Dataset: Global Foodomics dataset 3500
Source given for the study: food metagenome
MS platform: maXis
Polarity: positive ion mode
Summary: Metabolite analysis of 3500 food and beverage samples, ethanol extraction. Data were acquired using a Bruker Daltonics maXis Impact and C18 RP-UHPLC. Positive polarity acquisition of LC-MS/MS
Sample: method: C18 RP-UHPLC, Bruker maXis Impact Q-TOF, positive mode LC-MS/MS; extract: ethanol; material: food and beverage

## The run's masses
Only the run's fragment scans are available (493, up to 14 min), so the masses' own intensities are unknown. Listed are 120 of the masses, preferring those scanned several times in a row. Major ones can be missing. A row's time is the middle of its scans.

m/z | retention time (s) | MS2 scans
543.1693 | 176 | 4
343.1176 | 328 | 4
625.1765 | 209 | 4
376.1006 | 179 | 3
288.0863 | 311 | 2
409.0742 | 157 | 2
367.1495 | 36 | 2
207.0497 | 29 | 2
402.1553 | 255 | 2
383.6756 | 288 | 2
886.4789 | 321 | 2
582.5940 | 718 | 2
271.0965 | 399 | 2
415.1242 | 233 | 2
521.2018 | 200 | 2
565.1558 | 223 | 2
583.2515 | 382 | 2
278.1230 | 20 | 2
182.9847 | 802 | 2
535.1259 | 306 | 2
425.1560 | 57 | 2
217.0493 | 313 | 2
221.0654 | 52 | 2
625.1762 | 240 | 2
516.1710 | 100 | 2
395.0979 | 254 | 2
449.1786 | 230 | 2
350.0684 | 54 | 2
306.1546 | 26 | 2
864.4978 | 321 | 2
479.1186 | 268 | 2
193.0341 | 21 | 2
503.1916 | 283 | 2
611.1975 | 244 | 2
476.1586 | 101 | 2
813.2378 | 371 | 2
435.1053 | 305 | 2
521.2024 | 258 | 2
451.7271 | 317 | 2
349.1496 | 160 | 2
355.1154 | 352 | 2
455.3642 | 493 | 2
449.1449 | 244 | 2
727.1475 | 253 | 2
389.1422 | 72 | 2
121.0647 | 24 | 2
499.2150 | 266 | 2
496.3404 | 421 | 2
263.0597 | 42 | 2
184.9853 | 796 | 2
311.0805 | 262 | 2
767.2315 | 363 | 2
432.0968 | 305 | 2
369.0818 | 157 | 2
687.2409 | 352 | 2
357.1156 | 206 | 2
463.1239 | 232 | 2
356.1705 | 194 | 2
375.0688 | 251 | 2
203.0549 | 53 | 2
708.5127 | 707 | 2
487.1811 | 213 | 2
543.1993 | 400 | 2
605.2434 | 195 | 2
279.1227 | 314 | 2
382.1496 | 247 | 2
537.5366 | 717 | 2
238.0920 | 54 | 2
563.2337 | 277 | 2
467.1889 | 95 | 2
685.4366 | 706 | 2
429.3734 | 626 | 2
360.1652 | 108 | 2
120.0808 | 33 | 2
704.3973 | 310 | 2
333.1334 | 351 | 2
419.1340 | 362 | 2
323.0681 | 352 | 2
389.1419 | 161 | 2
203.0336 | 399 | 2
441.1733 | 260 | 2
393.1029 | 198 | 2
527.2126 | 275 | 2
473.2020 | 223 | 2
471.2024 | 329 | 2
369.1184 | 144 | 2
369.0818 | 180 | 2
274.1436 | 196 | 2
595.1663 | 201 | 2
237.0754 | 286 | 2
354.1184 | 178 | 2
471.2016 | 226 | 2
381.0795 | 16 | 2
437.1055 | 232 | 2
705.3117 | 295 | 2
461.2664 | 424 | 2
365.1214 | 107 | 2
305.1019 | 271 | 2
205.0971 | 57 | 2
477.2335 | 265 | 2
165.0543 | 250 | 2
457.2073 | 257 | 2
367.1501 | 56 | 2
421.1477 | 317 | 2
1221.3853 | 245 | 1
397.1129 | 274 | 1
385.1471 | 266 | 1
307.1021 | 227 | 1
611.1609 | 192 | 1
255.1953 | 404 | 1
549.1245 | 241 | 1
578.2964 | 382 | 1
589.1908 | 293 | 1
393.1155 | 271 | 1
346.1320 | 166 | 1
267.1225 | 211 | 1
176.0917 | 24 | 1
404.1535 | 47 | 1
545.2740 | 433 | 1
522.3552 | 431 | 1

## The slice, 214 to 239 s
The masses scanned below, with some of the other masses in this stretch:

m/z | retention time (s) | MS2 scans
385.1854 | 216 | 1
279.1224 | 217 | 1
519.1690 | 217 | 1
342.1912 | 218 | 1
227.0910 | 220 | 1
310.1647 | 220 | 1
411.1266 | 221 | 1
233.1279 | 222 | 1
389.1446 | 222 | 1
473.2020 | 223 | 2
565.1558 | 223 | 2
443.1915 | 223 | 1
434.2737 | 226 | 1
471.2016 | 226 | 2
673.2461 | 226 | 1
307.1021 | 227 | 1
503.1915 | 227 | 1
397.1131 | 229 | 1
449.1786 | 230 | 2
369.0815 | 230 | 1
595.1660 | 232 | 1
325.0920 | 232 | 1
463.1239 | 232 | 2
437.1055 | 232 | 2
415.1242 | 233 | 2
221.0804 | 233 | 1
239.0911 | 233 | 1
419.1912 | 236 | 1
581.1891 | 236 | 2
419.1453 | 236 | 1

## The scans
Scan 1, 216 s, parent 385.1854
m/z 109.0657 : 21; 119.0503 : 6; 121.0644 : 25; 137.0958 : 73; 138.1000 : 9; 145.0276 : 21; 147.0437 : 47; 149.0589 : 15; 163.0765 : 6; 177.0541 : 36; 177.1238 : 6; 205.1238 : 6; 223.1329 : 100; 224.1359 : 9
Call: Ion C19H29O8+, likely [M+H]+ of C19H28O8; structure open.
Peak formulas, by exact mass: 121.0644 C8H9O+; 137.0958 C9H13O+; 145.0276 C9H5O2+; 147.0437 C9H7O2+; 149.0589 C9H9O2+; 177.0541 C10H9O3+; 223.1329 C13H19O3+
Ranked candidates for C19H28O8 [M+H]+: CC1=CC(=O)CC(C)(C)C1C=CC(=O)COC1OC(CO)C(O)C(O)C1O (in silico): 0.10; Excoecarioside B, CC1C=CC2(O1)C(COC1OC(CO)C(O)C(O)C1O)=CC(=O)CC2(C)C: 0.07; none of these: 0.83

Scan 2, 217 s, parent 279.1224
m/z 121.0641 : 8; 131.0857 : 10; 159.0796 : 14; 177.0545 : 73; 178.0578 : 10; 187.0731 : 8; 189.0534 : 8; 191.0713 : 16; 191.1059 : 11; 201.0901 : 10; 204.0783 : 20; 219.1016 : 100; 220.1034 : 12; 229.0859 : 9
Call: Ion C15H19O5+, likely [M+H]+ of C15H18O5; structure open.
Peak formulas, by exact mass: 121.0641 C8H9O+; 131.0857 C10H11+; 159.0796 C11H11O+; 177.0545 C10H9O3+; 191.1059 C12H15O2+ (loss of C3H4O3); 201.0901 C13H13O2+ (loss of C2H6O3); 204.0783 C12H12O3+•; 219.1016 C13H15O3+ (loss of C2H4O2); 229.0859 C14H13O3+

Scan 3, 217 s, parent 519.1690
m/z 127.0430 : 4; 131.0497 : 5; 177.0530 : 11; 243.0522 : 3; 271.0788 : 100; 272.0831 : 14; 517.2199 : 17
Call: Tentative composition C20H32NaO14+.
Peak formulas, by exact mass: 131.0497 C9H7O+; 177.0530 C8H10NaO3+; 271.0788 C10H16NaO7+

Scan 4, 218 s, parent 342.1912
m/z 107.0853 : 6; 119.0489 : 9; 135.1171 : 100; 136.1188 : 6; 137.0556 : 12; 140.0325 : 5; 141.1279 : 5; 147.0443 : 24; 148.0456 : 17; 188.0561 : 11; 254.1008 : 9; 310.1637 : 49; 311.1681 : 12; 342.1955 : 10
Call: Tentative composition C17H28NO6+.
Peak formulas, by exact mass: 107.0853 C8H11+; 119.0489 C8H7O+; 135.1171 C10H15+; 141.1279 C9H17O+; 147.0443 C9H7O2+; 188.0561 C7H10NO5+; 310.1637 C16H24NO5+ (loss of CH4O)

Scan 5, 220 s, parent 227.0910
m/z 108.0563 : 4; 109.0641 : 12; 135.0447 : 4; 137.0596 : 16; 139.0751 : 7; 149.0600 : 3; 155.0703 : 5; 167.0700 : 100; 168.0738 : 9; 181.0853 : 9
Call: Ion C11H15O5+, likely [M+H]+ of C11H14O5; structure open.
Peak formulas, by exact mass: 109.0641 C7H9O+; 137.0596 C8H9O2+ (loss of C3H6O3); 139.0751 C8H11O2+ (loss of C3H4O3); 155.0703 C8H11O3+ (loss of C3H4O2); 167.0700 C9H11O3+ (loss of C2H4O2); 181.0853 C10H13O3+ (loss of CH2O2)
Ranked candidates for C11H14O5 [M+H]+: 1-(2-hydroxy-4,6-dimethoxyphenyl)-2-methoxyethan-1-one, COCC(=O)c1c(O)cc(OC)cc1OC: 0.13; 3-(4-hydroxy-2,6-dimethoxyphenyl)propanoic acid, COc1cc(O)cc(OC)c1CCC(=O)O: 0.09; 3-(2-hydroxy-4,6-dimethoxyphenyl)propanoic acid, COc1cc(O)c(CCC(=O)O)c(OC)c1: 0.07; none of these: 0.71

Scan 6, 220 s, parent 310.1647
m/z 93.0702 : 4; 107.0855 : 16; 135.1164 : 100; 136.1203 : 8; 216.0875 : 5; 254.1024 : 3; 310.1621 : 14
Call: Tentative composition C16H24NO5+.
Peak formulas, by exact mass: 107.0855 C8H11+; 135.1164 C10H15+; 216.0875 C9H14NO5+ (loss of C7H10); 310.1621 C16H24NO5+ (precursor)

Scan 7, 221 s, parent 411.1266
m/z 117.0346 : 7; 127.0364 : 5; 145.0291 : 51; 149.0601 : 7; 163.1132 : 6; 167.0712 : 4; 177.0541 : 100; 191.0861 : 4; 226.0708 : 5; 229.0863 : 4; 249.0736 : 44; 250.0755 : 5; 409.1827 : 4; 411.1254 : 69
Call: Ion C17H24NaO10+, likely [M+Na]+ of C17H24O10; structure open. This ion alone may not settle the call.
Peak formulas, by exact mass: 127.0364 C4H8NaO3+; 145.0291 C9H5O2+; 149.0601 C9H9O2+; 177.0541 C10H9O3+; 229.0863 C14H13O3+; 249.0736 C11H14NaO5+; 411.1254 C17H24NaO10+ (precursor)

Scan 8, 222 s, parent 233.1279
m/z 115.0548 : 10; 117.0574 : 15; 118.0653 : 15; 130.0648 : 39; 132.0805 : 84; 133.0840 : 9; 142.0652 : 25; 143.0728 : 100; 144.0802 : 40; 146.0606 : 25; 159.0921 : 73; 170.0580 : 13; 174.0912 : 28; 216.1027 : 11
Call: Tryptophan ethyl ester, C13H16N2O2, [M+H]+, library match (level 2). SMILES O=C(OCC)C(N)Cc1c[nH]c2ccccc12.
Peak formulas, by exact mass: 115.0548 C9H7+; 117.0574 C8H7N+•; 118.0653 C8H8N+ (*c1c[nH]c2ccccc12); 130.0648 C9H8N+ indolylmethyl (quinolinium); 132.0805 C9H10N+ (*Cc1c[nH]c2ccccc12); 142.0652 C10H8N+ (loss of C3H9NO2); 143.0728 C10H9N+•; 144.0802 C10H10N+ (loss of C3H7NO2); 146.0606 C9H8NO+ (loss of C4H9NO); 159.0921 C10H11N2+ tryptophan immonium; 174.0912 C11H12NO+ (loss of C2H5NO); 216.1027 C13H14NO2+ (loss of NH3)

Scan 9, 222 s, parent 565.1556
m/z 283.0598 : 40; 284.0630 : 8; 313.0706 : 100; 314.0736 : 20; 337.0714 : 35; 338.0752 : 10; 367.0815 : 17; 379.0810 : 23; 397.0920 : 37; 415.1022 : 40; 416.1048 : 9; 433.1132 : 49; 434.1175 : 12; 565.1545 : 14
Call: Ion C26H29O14+, likely [M+H]+ of C26H28O14; structure open.
Peak formulas, by exact mass: 283.0598 C16H11O5+; 313.0706 C17H13O6+; 337.0714 C19H13O6+; 367.0815 C20H15O7+; 397.0920 C21H17O8+; 415.1022 C21H19O9+; 433.1132 C21H21O10+; 565.1545 C26H29O14+ (precursor)
Ranked candidates for C26H28O14 [M+H]+: O=c1cc(-c2ccc(O)cc2)oc2c(C3OC(CO)C(O)C(O)C3OC3OCC(O)C(O)C3O)c(O)cc(O)c12: 0.34; Isovitexin 2''-O-arabinoside, O=c1cc(-c2ccc(O)cc2)oc2cc(O)c(C3OC(CO)C(O)C(O)C3OC3OCC(O)C(O)C3O)c(O)c12: 0.13; none of these: 0.53

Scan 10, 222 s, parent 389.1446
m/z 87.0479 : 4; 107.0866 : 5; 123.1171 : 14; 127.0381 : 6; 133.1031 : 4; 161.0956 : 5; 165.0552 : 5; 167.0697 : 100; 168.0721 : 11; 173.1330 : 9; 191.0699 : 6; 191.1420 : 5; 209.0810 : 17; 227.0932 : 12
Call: Appears at about the same time as scan 7, and the two masses fit one molecule, C17H24O10, as [M+Na]+ there and [M+H]+ here. So this ion is probably C17H25O10+.
Peak formulas, by exact mass: 123.1171 C9H15+; 127.0381 C6H7O3+; 161.0956 C11H13O+; 165.0552 C9H9O3+; 167.0697 C9H11O3+; 173.1330 C13H17+; 191.0699 C11H11O3+; 191.1420 C13H19O+; 209.0810 C11H13O4+

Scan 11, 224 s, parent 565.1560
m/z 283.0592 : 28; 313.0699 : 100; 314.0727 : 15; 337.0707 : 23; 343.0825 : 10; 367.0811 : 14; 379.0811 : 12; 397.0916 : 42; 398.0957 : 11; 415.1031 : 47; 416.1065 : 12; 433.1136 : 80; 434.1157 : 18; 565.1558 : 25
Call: Ion C26H29O14+, likely [M+H]+ of C26H28O14; structure open.
Peak formulas, by exact mass: 283.0592 C16H11O5+; 313.0699 C17H13O6+; 337.0707 C19H13O6+; 343.0825 C18H15O7+; 367.0811 C20H15O7+; 397.0916 C21H17O8+; 415.1031 C21H19O9+; 433.1136 C21H21O10+; 565.1558 C26H29O14+ (precursor)
Ranked candidates for C26H28O14 [M+H]+: Isovitexin 2''-O-arabinoside, O=c1cc(-c2ccc(O)cc2)oc2cc(O)c(C3OC(CO)C(O)C(O)C3OC3OCC(O)C(O)C3O)c(O)c12: 0.10; O=c1cc(-c2ccc(O)cc2)oc2c(C3OC(CO)C(O)C(O)C3OC3OCC(O)C(O)C3O)c(O)cc(O)c12: 0.06; O=c1cc(-c2ccc(O)cc2)oc2c(C3OC(CO)C(O)C(O)C3OC3OC(CO)C(O)C3O)c(O)cc(O)c12: 0.04; none of these: 0.80

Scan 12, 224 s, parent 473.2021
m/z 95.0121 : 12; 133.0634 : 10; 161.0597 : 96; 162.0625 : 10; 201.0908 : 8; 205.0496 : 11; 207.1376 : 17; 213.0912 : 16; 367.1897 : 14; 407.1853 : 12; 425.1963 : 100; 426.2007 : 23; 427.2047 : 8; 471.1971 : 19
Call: Composition C22H33O11+; not identified further. This scan alone may not settle the call. Much of the strong signal is not assigned to this ion.

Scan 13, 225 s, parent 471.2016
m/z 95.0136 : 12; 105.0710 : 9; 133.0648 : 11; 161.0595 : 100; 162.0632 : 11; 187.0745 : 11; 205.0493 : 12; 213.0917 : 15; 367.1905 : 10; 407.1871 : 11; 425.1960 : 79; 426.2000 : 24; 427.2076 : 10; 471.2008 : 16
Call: C26H30O8, [M+H]+: Limonin or an isomer (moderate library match). CC1(C)OC2CC(=O)OCC23C1CC(=O)C1(C)C3CCC2(C)C(c3ccoc3)OC(=O)C3OC321.
Peak formulas, by exact mass: 95.0136 C5H3O2+; 133.0648 C9H9O+; 161.0595 C10H9O2+; 187.0745 C12H11O2+; 205.0493 C11H9O4+; 213.0917 C14H13O2+; 367.1905 C23H27O4+; 425.1960 C25H29O6+ (loss of CH2O2); 471.2008 C26H31O8+ (precursor)

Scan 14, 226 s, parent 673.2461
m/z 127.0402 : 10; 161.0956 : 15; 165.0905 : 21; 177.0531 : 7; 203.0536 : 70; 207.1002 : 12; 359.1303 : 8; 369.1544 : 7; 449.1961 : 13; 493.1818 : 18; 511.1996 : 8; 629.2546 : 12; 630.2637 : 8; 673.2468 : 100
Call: Tentative composition C32H42NaO14+.

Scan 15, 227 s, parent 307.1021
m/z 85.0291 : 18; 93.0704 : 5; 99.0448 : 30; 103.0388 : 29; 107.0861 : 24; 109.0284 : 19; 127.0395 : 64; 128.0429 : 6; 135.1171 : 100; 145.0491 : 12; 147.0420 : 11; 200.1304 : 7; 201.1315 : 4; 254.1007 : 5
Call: Tentative composition C12H19O9+.
Peak formulas, by exact mass: 85.0291 C4H5O2+; 93.0704 C7H9+; 99.0448 C5H7O2+; 103.0388 C4H7O3+; 107.0861 C8H11+; 109.0284 C6H5O2+; 127.0395 C6H7O3+; 145.0491 C6H9O4+

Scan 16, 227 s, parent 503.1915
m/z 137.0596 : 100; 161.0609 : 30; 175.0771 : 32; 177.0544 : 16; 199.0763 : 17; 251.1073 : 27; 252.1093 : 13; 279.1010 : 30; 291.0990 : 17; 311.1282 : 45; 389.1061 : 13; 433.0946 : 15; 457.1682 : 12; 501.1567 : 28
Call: [M+H-H2O]+ of C26H32O11; a weak lead is Dehydrodiconiferyl alcohol 4-O-beta-D-glucopyranoside, COc1cc(C2Oc3c(OC)cc(C=CCO)cc3C2CO)ccc1OC1OC(CO)C(O)C(O)C1O or something close to it. This scan alone may not settle the call.
Peak formulas, by exact mass: 137.0596 C8H9O2+; 177.0544 C10H9O3+; 251.1073 C17H15O2+; 279.1010 C18H15O3+; 311.1282 C19H19O4+
Ranked candidates for C26H32O11 [M+H-H2O]+: Dehydrodiconiferyl alcohol 4-O-beta-D-glucopyranoside, COc1cc(C2Oc3c(OC)cc(C=CCO)cc3C2CO)ccc1OC1OC(CO)C(O)C(O)C1O: 0.41; none of these: 0.59

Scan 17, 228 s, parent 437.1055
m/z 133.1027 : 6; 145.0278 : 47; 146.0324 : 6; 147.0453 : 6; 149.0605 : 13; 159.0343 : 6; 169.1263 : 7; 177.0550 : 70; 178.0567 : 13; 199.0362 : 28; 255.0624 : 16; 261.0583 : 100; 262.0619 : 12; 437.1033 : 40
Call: Ion C18H22NaO11+, likely [M+Na]+ of C18H22O11; structure open.
Peak formulas, by exact mass: 145.0278 C9H5O2+; 149.0605 C9H9O2+; 177.0550 C10H9O3+; 199.0362 C10H8NaO3+; 255.0624 C13H12NaO4+; 261.0583 C8H14NaO8+; 437.1033 C18H22NaO11+ (precursor)

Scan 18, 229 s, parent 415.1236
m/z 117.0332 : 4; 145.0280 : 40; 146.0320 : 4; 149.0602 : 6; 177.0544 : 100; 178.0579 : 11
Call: Appears at about the same time as scan 17, and the two masses fit one molecule, C18H22O11, as [M+Na]+ there and [M+H]+ here. The ion is then C18H23O11+.
Peak formulas, by exact mass: 117.0332 C8H5O+; 145.0280 C9H5O2+; 149.0602 C9H9O2+; 177.0544 C10H9O3+

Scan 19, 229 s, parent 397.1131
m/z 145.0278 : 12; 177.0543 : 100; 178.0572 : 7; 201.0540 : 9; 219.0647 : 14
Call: Tentative composition C18H21O10+. Class: Cinnamic acids and derivatives.
Peak formulas, by exact mass: 145.0278 C9H5O2+; 177.0543 C10H9O3+; 201.0540 C12H9O3+; 219.0647 C12H11O4+

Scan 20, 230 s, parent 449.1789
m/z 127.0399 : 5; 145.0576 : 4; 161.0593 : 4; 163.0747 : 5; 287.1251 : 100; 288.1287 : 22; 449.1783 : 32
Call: Ion C21H30NaO9+, likely [M+Na]+ of C21H30O9; structure open.
Peak formulas, by exact mass: 163.0747 C10H11O2+; 287.1251 C15H20NaO4+; 449.1783 C21H30NaO9+ (precursor)

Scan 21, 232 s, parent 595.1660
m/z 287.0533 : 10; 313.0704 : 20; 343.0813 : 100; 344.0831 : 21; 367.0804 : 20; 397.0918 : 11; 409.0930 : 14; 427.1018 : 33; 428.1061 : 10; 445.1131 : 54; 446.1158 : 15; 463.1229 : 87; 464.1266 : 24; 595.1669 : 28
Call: Composition C27H31O15+; not identified further.
Peak formulas, by exact mass: 313.0704 C17H13O6+; 343.0813 C18H15O7+; 367.0804 C20H15O7+; 397.0918 C21H17O8+; 427.1018 C22H19O9+; 445.1131 C22H21O10+; 463.1229 C22H23O11+; 595.1669 C27H31O15+ (precursor)

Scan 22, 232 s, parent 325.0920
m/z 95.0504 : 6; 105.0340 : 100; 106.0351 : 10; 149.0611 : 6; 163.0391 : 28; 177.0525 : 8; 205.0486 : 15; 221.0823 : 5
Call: Tentative composition C15H17O8+.
Peak formulas, by exact mass: 105.0340 C7H5O+; 163.0391 C9H7O3+; 205.0486 C11H9O4+

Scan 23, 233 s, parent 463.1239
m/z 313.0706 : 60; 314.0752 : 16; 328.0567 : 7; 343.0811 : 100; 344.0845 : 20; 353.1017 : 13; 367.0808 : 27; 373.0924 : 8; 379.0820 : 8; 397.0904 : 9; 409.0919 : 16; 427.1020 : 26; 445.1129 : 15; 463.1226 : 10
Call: Composition C22H23O11+; not identified further.
Peak formulas, by exact mass: 313.0706 C17H13O6+; 343.0811 C18H15O7+; 353.1017 C20H17O6+; 367.0808 C20H15O7+; 373.0924 C19H17O8+ (loss of C3H6O3); 379.0820 C21H15O7+; 397.0904 C21H17O8+; 409.0919 C22H17O8+ (loss of 3 H2O); 427.1020 C22H19O9+ (loss of 2 H2O); 445.1129 C22H21O10+ (loss of H2O); 463.1226 C22H23O11+ (precursor)

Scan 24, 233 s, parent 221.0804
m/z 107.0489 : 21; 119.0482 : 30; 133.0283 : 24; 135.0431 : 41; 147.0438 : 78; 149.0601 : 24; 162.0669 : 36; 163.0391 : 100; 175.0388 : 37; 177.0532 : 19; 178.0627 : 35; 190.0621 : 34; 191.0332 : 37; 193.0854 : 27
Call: Composition C12H13O4+; not identified further.
Peak formulas, by exact mass: 107.0489 C7H7O+; 119.0482 C8H7O+; 133.0283 C8H5O2+ (loss of C4H8O2); 135.0431 C8H7O2+ (loss of C4H6O2); 147.0438 C9H7O2+ (loss of C3H6O2); 149.0601 C9H9O2+ (loss of C3H4O2); 162.0669 C10H10O2+•; 163.0391 C9H7O3+ (loss of C3H6O); 175.0388 C10H7O3+ (loss of C2H6O); 178.0627 C10H10O3+•; 190.0621 C11H10O3+•; 191.0332 C10H7O4+ (loss of C2H6); 193.0854 C11H13O3+ (loss of CO)

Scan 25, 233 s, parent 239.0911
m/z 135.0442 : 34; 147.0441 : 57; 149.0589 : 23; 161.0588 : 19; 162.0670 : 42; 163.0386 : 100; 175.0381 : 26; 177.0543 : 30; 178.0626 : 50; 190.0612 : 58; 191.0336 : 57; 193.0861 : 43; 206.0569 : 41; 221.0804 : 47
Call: Putatively 3,4,5-Trimethoxycinnamic acid (C12H14O5, [M+H]+): COc1cc(C=CC(=O)O)cc(OC)c1OC.
Peak formulas, by exact mass: 135.0442 C8H7O2+; 147.0441 C9H7O2+ coumaroyl acylium; 149.0589 C9H9O2+ (loss of C3H6O3); 161.0588 C10H9O2+ (loss of C2H6O3); 162.0670 C10H10O2+•; 163.0386 C9H7O3+ caffeoyl acylium; 175.0381 C10H7O3+; 177.0543 C10H9O3+ feruloyl acylium; 178.0626 C10H10O3+•; 191.0336 C10H7O4+; 193.0861 C11H13O3+ (loss of CH2O2); 206.0569 C11H10O4+•; 221.0804 C12H13O4+ (loss of H2O)

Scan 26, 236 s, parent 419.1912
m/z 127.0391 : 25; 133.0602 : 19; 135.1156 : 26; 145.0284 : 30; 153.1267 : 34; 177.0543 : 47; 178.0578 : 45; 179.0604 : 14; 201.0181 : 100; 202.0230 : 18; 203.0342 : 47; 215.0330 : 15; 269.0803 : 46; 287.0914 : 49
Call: Composition C19H31O10+; not identified further. This scan alone may not settle the call.
Peak formulas, by exact mass: 127.0391 C6H7O3+; 145.0284 C9H5O2+; 153.1267 C10H17O+; 177.0543 C10H9O3+; 203.0342 C11H7O4+; 215.0330 C12H7O4+; 287.0914 C16H15O5+
Ranked candidates for C19H30O10 [M+H]+: CC(C)C1=CC(OC2OC(COC(=O)CC(=O)O)C(O)C(O)C2O)C(C)(O)CC1: 0.12; CC(C)C1=C(OC2OC(COC(=O)CC(=O)O)C(O)C(O)C2O)CC(C)(O)CC1: 0.05; none of these: 0.83

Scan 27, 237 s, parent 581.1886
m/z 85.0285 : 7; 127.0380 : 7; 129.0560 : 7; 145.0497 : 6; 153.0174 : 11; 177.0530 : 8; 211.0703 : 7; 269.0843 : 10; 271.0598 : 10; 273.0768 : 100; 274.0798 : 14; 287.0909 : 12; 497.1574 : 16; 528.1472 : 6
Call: Tentative composition C27H33O14+.
Peak formulas, by exact mass: 85.0285 C4H5O2+; 127.0380 C6H7O3+; 145.0497 C6H9O4+; 153.0174 C7H5O4+; 271.0598 C15H11O5+; 273.0768 C15H13O5+; 287.0909 C16H15O5+

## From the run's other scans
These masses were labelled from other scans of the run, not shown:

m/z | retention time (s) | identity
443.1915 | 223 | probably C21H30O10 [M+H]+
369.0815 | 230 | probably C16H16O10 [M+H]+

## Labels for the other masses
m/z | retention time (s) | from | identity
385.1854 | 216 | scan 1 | probably C19H28O8 [M+H]+
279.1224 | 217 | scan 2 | probably C15H18O5 [M+H]+
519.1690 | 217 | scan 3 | tentatively C20H32NaO14+
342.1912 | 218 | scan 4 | tentatively C17H28NO6+
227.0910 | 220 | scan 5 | probably C11H14O5 [M+H]+
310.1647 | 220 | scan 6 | tentatively C16H24NO5+
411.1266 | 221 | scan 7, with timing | probably [M+Na]+ of the molecule that gives 389.1446 (C17H24O10)
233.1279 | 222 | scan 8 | putatively Tryptophan ethyl ester, C13H16N2O2 [M+H]+
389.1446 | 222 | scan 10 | probably C17H24O10 [M+H]+
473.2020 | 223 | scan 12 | probably C22H33O11+ (the spectrum may be mixed)
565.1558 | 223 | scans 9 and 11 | probably C26H28O14 [M+H]+
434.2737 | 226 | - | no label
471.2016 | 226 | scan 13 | tentatively Limonin or an isomer, C26H30O8 [M+H]+
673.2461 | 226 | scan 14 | tentatively C32H42NaO14+
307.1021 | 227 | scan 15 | tentatively C12H19O9+
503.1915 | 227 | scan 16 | tentatively Dehydrodiconiferyl alcohol 4-O-beta-D-glucopyranoside or an isomer, C26H32O11 [M+H-H2O]+
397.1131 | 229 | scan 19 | tentatively C18H21O10+
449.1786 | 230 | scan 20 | probably C21H30O9 [M+Na]+
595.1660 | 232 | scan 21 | C27H31O15+
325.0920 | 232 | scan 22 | tentatively C15H17O8+
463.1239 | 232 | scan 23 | C22H23O11+
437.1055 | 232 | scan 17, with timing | probably [M+Na]+ of the molecule that gives 415.1242 (C18H22O11)
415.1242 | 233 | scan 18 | probably C18H22O11 [M+H]+
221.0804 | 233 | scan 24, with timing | probably [M+H-H2O]+ of the molecule that gives 239.0911 (putatively 3,4,5-Trimethoxycinnamic acid)
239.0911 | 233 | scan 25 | putatively 3,4,5-Trimethoxycinnamic acid, C12H14O5 [M+H]+
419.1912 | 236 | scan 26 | probably C19H31O10+
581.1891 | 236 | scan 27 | tentatively C27H33O14+
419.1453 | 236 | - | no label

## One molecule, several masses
- At 222 s, 2 masses probably come from one molecule, C17H24O10: 389.1446 [M+H]+ and 411.1266 [M+Na]+.
- At 233 s, 2 masses probably come from one molecule, C18H22O11: 415.1242 [M+H]+ and 437.1055 [M+Na]+.
- At 233 s, 2 masses probably come from one molecule, putatively 3,4,5-Trimethoxycinnamic acid (C12H14O5): 239.0911 [M+H]+ and 221.0804 [M+H-H2O]+.